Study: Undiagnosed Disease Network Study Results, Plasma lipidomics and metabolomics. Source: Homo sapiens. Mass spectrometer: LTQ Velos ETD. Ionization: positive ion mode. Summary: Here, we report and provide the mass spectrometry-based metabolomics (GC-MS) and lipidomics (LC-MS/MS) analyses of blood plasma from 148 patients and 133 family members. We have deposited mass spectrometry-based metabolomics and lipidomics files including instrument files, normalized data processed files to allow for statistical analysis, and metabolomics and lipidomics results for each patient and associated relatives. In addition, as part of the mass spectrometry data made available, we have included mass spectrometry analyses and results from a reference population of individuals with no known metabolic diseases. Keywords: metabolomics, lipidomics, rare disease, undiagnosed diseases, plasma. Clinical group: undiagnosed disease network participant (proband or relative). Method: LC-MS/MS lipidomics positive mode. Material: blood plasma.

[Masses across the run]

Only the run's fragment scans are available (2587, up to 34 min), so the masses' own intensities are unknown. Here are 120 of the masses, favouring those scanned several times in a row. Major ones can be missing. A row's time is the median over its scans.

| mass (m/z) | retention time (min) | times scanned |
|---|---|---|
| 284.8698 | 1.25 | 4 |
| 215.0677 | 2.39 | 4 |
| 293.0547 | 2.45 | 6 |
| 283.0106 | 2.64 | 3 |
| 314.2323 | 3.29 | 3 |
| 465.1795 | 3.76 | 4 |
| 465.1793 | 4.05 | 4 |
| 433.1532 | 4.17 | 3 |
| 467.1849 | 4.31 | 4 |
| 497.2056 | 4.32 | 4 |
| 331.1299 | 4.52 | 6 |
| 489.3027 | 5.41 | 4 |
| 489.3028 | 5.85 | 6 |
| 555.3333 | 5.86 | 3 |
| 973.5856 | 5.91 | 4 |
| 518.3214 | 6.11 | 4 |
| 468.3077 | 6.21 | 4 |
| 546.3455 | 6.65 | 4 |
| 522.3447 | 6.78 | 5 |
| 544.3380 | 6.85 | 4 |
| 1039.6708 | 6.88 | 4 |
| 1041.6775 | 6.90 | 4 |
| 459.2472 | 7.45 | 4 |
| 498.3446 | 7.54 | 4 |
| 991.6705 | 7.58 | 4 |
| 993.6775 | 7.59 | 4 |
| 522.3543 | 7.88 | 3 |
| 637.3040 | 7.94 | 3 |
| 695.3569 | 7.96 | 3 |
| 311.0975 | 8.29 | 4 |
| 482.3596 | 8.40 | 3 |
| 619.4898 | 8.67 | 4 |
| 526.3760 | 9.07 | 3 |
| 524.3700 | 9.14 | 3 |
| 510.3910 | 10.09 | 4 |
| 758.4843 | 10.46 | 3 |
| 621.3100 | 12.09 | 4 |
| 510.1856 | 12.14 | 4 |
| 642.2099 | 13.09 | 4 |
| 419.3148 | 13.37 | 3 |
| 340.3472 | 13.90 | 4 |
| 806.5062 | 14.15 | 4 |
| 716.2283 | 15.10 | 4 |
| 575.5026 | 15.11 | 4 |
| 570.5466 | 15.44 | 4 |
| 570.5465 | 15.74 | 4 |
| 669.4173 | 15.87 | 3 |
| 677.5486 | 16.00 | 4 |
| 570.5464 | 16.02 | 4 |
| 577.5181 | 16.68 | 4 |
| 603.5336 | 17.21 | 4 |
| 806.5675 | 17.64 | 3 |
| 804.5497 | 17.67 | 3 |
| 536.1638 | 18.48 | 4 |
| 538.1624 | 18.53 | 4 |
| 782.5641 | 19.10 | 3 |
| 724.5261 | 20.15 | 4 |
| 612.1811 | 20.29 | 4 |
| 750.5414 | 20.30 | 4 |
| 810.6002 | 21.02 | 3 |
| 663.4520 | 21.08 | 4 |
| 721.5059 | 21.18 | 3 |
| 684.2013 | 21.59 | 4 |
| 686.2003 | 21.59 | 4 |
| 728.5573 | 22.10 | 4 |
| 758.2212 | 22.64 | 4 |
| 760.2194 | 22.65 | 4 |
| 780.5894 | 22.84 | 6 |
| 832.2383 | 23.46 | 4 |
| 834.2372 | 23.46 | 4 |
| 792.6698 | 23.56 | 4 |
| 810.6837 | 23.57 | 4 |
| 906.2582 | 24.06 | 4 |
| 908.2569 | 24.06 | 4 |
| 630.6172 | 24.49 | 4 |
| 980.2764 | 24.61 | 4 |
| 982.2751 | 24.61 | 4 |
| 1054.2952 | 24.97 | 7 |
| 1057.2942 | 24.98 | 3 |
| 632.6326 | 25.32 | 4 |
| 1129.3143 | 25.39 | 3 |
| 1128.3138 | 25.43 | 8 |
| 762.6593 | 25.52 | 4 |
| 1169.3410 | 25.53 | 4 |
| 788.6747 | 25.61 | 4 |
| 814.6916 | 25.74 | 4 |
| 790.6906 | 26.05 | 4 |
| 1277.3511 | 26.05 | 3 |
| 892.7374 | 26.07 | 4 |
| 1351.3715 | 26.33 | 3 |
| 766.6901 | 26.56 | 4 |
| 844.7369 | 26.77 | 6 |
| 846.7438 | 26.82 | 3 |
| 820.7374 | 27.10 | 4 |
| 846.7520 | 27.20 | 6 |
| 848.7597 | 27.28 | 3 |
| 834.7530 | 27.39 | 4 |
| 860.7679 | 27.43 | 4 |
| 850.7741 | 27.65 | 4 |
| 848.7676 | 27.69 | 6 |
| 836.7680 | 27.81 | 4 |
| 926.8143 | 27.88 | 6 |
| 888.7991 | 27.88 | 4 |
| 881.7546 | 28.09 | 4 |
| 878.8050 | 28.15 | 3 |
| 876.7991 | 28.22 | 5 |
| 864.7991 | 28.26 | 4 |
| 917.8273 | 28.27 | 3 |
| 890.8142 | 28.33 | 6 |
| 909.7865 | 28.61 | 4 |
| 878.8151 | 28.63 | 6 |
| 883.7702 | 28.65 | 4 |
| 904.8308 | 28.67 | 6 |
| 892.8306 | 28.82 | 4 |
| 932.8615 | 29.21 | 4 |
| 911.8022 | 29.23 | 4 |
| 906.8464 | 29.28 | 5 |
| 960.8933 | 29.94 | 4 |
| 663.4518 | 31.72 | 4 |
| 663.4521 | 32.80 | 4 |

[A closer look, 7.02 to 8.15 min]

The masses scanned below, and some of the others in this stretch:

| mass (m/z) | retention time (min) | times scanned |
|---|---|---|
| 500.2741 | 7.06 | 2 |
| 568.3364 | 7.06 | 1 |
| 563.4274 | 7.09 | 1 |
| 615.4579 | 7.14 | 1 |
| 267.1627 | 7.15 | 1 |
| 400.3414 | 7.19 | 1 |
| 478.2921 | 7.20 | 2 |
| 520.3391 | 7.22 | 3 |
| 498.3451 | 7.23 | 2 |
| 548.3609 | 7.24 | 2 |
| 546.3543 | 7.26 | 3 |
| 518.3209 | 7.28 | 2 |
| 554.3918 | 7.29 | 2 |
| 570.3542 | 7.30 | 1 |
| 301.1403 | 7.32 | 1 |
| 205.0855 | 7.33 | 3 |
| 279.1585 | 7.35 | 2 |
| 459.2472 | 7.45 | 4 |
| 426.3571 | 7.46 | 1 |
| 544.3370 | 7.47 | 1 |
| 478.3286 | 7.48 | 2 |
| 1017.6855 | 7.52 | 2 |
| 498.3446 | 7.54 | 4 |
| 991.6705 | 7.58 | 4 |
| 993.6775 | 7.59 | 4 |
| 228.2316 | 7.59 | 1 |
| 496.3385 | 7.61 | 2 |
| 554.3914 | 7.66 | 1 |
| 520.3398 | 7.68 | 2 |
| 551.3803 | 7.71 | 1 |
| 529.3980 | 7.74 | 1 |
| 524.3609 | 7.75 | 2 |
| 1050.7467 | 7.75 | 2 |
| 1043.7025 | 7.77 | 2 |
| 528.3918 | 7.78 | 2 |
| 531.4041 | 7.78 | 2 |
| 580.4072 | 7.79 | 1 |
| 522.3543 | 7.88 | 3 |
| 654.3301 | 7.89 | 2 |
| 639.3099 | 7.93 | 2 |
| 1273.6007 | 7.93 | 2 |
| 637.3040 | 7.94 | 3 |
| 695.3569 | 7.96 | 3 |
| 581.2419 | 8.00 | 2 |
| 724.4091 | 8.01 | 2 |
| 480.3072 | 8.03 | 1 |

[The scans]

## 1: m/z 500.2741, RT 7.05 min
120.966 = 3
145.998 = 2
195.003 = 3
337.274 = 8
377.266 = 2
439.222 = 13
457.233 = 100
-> A weak lead: LPE 18:2, C23H44NO7P, [M+Na]+.
Peaks: 337.274 = C21H37O3+; 439.222 = C21H37NaO6P+ (loss of C2H7NO); 457.233 = C21H39NaO7P+ (loss of C2H5N)

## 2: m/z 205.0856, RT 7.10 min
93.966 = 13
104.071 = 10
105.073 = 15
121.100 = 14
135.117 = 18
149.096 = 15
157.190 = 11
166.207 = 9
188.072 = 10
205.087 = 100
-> Tentative composition C12H13O3+. This scan alone may not settle the call.

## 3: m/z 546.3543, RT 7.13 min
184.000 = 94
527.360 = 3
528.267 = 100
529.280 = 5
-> Ion formula C28H53NO7P+; adduct and structure open. This scan alone may not settle the call.

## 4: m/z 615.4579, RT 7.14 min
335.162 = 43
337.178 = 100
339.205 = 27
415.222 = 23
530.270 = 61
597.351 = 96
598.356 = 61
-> Tentative composition C36H64NaO6+.

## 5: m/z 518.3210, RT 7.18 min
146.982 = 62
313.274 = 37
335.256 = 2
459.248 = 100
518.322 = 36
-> A weak lead: LPC 16:0, C24H50NO7P, [M+Na]+.
Peaks: 146.982 = C2H5NaO4P+; 313.274 = C19H37O3+; 459.248 = C21H41NaO7P+ (loss of C3H9N); 518.322 = C24H50NNaO7P+ (precursor)

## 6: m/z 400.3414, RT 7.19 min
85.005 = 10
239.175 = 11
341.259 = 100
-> Tentative composition C23H46NO4+.

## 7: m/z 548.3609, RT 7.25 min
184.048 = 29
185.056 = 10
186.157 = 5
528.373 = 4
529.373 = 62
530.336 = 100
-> Ion formula C28H53NO7P+; adduct and structure open. Class: Glycerophospholipids. What was isolated is the M+2 isotope of that ion.

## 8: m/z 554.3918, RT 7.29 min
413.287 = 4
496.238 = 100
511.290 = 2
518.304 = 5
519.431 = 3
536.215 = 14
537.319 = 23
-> Tentative composition C26H57N3O7P+. This scan alone may not settle the call. Some main peaks are unassigned, so the spectrum may be mixed.

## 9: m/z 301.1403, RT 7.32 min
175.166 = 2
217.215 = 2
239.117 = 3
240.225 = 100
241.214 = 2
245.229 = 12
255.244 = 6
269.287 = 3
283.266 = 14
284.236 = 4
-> Tentative composition C16H22NaO4+.

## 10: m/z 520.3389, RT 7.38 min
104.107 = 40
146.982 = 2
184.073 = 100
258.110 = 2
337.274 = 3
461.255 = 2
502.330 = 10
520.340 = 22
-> Likely formula C26H50NO7P ([M+H]+, ion C26H51NO7P+). Class: Glycerophospholipids.
Peaks: 104.107 = C5H14NO+; 184.073 = C5H15NO4P+; 502.330 = C26H49NO6P+ (loss of H2O); 520.340 = C26H51NO7P+ (precursor)

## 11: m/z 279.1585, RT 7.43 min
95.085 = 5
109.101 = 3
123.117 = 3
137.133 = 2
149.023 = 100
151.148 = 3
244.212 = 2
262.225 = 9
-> [M+H]+ of C16H22O4; a weak lead is Dibutyl phthalate, CCCCOC(=O)c1ccccc1C(=O)OCCCC or something close to it.
Peaks: 95.085 = C7H11+; 149.023 = C8H5O3+

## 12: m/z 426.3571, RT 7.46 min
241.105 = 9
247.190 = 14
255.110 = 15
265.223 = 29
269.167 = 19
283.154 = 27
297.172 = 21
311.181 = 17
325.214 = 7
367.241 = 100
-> Tentative composition C25H48NO4+. This scan alone may not settle the call. Some main peaks are unassigned, so the spectrum may be mixed.

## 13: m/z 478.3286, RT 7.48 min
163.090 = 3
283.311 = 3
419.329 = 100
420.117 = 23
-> Ion formula C24H49NO6P+; adduct and structure open. Class: Glycerophospholipids. This scan alone may not settle the call.
Peaks: 419.329 = C23H48O4P+ (loss of CHNO2)

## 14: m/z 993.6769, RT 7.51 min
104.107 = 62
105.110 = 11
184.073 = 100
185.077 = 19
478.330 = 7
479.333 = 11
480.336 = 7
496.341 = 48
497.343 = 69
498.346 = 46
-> Tentative composition C48H101N2O14P2+. What was isolated is the M+2 isotope of that ion.

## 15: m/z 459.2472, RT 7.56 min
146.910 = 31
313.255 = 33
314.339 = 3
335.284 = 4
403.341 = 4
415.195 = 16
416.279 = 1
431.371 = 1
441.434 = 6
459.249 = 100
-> Tentative composition C21H41NaO7P+. This scan alone may not settle the call.

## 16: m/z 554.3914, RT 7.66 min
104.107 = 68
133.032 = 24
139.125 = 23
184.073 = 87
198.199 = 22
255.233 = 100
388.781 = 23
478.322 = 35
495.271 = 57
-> Tentative composition C26H57N3O7P+. This scan alone may not settle the call.
Peaks: 104.107 = C5H14NO+; 184.073 = C5H15NO4P+; 255.233 = C16H31O2+

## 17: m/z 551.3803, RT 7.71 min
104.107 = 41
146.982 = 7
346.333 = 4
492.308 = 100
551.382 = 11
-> Mass differences fit C3H9N to 492.308. By mass alone: 104.107 C5H14NO+. Formula: undetermined. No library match.

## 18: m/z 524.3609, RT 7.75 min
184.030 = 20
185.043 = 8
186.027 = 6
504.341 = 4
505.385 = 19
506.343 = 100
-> Ion formula C26H53NO7P+; adduct and structure open. What was isolated is the M+2 isotope of that ion.

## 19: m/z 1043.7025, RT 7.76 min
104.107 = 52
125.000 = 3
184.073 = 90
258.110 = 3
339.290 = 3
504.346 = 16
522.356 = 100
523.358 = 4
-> Ion formula C52H105N2O14P2+; adduct and structure open. Class: Glycerophospholipids.
Peaks: 104.107 = C5H14NO+; 184.073 = C5H15NO4P+

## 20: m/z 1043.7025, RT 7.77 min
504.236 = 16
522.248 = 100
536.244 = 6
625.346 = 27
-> Ion formula C52H105N2O14P2+; adduct and structure open. This scan alone may not settle the call. Some main peaks are unassigned, so the spectrum may be mixed.

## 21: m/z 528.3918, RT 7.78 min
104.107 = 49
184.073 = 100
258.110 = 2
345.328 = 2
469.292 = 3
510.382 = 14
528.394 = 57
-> Mass differences fit H2O to 510.382. By mass alone: 104.107 C5H14NO+. Formula: undetermined. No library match.

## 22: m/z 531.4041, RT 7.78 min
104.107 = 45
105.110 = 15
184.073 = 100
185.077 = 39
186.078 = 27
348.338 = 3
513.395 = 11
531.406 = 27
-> Mass differences fit H2O to 513.395. By mass alone: 104.107 C5H14NO+. Formula: undetermined. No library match.

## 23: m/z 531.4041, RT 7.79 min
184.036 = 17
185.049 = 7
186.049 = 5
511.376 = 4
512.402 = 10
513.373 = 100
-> Tentative composition C33H55O5+. This scan alone may not settle the call. Some main peaks are unassigned, so the spectrum may be mixed.

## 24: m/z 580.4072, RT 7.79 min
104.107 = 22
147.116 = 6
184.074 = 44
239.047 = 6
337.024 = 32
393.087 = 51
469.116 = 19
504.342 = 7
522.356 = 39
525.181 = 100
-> Tentative composition C28H59N3O7P+. This scan alone may not settle the call. Some main peaks are unassigned, so the spectrum may be mixed.

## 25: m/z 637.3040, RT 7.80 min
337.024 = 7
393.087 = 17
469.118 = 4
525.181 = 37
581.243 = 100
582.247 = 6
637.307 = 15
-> Tentative composition C33H51O8P2+. This ion alone may not settle the call.
Peaks: 337.024 = C11H15O8P2+; 393.087 = C15H23O8P2+; 469.118 = C21H27O8P2+; 525.181 = C25H35O8P2+; 581.243 = C29H43O8P2+ (loss of C4H8); 637.307 = C33H51O8P2+ (precursor)

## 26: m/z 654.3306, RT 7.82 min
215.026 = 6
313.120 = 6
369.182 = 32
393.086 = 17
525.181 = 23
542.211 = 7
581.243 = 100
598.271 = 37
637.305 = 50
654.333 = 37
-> Tentative composition C33H54NO8P2+.
Peaks: 313.120 = C15H22O5P+; 369.182 = C19H30O5P+; 393.086 = C15H23O8P2+; 525.181 = C25H35O8P2+; 581.243 = C29H43O8P2+ (loss of C4H11N); 598.271 = C29H46NO8P2+ (loss of C4H8); 637.305 = C33H51O8P2+ (loss of NH3); 654.333 = C33H54NO8P2+ (precursor)

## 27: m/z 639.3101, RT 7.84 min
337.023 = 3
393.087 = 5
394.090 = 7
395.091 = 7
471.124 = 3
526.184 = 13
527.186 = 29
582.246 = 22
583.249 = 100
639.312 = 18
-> Mass differences fit C4H8 to 583.249. Candidate ion formulas, none certain: C31H47N2O12+ 0.12. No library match.

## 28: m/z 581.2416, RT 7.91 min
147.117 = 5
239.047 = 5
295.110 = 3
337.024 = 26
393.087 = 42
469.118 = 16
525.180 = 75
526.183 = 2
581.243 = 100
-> Mass differences fit C4H8 to 525.180. By mass alone: 147.117 C11H15+. Candidate ion formulas, none certain: C29H43O8P2+ 0.20. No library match.

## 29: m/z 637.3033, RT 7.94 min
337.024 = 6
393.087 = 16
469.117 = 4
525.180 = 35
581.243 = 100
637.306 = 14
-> Tentative composition C33H51O8P2+. This ion alone may not settle the call.
Peaks: 337.024 = C11H15O8P2+; 393.087 = C15H23O8P2+; 525.180 = C25H35O8P2+; 581.243 = C29H43O8P2+ (loss of C4H8); 637.306 = C33H51O8P2+ (precursor)

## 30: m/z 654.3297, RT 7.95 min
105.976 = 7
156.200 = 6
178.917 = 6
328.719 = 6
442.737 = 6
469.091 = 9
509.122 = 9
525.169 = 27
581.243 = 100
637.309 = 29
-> Likely formula C33H50O8P2 ([M+NH4]+, ion C33H54NO8P2+). This scan alone may not settle the call.
Peaks: 581.243 = C29H43O8P2+ (loss of C4H11N)
Possible structures for C33H50O8P2 [M+NH4]+ (probability): 28% CC(C)(C)c1ccc(OP2(=O)OCC3(CO2)COP(=O)(Oc2ccc(C(C)(C)C)cc2C(C)(C)C)OC3)c(C(C)(C)C)c1; 72% not listed

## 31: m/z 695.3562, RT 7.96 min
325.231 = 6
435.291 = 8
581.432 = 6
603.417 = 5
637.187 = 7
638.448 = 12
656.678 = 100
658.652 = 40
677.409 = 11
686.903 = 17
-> Tentative composition C35H57N2O8P2+. This ion alone may not settle the call. Some main peaks are unassigned, so the spectrum may be mixed.

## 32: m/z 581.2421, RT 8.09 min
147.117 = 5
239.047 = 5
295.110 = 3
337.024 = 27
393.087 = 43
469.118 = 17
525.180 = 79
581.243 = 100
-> Mass differences fit C4H8 to 525.180. By mass alone: 147.117 C11H15+. Formula: undetermined. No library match.

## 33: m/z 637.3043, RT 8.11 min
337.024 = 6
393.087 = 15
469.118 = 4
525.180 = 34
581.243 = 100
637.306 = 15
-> Comes out with scan 30, and the two masses fit one molecule, C33H50O8P2, as [M+NH4]+ there and [M+H]+ here. The ion is then C33H51O8P2+.
Peaks: 337.024 = C11H15O8P2+; 393.087 = C15H23O8P2+; 525.180 = C25H35O8P2+; 581.243 = C29H43O8P2+ (loss of C4H8); 637.306 = C33H51O8P2+ (precursor)

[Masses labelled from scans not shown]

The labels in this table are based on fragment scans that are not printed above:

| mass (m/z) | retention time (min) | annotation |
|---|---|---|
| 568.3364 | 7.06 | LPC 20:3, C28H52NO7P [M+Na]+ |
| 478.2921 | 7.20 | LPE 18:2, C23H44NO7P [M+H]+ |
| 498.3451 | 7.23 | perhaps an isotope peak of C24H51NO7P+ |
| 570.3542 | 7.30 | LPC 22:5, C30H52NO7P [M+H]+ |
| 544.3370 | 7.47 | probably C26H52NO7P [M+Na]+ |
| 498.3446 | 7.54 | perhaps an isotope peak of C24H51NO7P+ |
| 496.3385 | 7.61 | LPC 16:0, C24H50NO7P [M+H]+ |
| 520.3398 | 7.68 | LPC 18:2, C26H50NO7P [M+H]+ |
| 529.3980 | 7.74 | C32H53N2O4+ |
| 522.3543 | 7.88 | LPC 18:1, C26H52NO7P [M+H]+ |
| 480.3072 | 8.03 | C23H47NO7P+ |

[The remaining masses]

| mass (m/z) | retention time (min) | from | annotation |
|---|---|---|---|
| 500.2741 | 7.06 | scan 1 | tentatively LPE 18:2, C23H44NO7P [M+Na]+ |
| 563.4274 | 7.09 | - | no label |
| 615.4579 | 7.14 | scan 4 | tentatively C36H64NaO6+ |
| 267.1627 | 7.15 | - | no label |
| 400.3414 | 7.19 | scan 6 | tentatively C23H46NO4+ |
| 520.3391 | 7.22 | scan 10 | probably C26H50NO7P [M+H]+ |
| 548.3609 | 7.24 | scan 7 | perhaps an isotope peak of C28H53NO7P+ |
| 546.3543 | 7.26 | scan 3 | probably C28H53NO7P+ |
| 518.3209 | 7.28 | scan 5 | tentatively LPC 16:0, C24H50NO7P [M+Na]+ |
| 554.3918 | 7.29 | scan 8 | tentatively C26H57N3O7P+ (the spectrum may be mixed) |
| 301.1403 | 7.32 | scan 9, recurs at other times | tentatively C16H22NaO4+ (perhaps background, or a peak's tail) |
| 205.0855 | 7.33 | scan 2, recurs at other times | tentatively C12H13O3+ (perhaps background, or a peak's tail) |
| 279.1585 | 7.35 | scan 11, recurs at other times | tentatively Dibutyl phthalate or an isomer, C16H22O4 [M+H]+, usually a lab contaminant (perhaps background, or a peak's tail) |
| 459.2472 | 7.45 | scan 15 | tentatively C21H41NaO7P+ |
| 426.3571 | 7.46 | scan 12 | tentatively C25H48NO4+ (the spectrum may be mixed) |
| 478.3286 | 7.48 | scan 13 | probably C24H49NO6P+ |
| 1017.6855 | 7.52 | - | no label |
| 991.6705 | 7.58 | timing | probably [2M+H]+ of the molecule that gives 496.3385 (LPC 16:0) |
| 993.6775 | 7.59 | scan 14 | perhaps an isotope peak of C48H101N2O14P2+ |
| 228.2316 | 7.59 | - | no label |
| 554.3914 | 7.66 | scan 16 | tentatively C26H57N3O7P+ |
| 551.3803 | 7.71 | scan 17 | no label |
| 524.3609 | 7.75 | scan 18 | perhaps an isotope peak of C26H53NO7P+ |
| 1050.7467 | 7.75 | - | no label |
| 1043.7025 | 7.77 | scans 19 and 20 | C52H105N2O14P2+ |
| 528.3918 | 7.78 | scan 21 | no label |
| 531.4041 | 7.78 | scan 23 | tentatively C33H55O5+ (the spectrum may be mixed) |
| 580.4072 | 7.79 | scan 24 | tentatively C28H59N3O7P+ (the spectrum may be mixed) |
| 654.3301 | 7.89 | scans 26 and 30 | probably C33H50O8P2 [M+NH4]+ |
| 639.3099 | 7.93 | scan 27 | no label |
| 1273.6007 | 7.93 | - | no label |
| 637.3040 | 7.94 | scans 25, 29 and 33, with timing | probably [M+H]+ of the molecule that gives 654.3301 (C33H50O8P2) |
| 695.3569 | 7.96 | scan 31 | tentatively C35H57N2O8P2+ (the spectrum may be mixed) |
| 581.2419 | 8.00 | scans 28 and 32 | no label |
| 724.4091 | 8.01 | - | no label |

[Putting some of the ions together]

- At 7.61 min, 2 masses probably come from one molecule, LPC 16:0 (C24H50NO7P): 496.3385 [M+H]+ and 991.6705 [2M+H]+.
- At 7.89 min, 2 masses probably come from one molecule, C33H50O8P2: 654.3301 [M+NH4]+ and 637.3040 [M+H]+.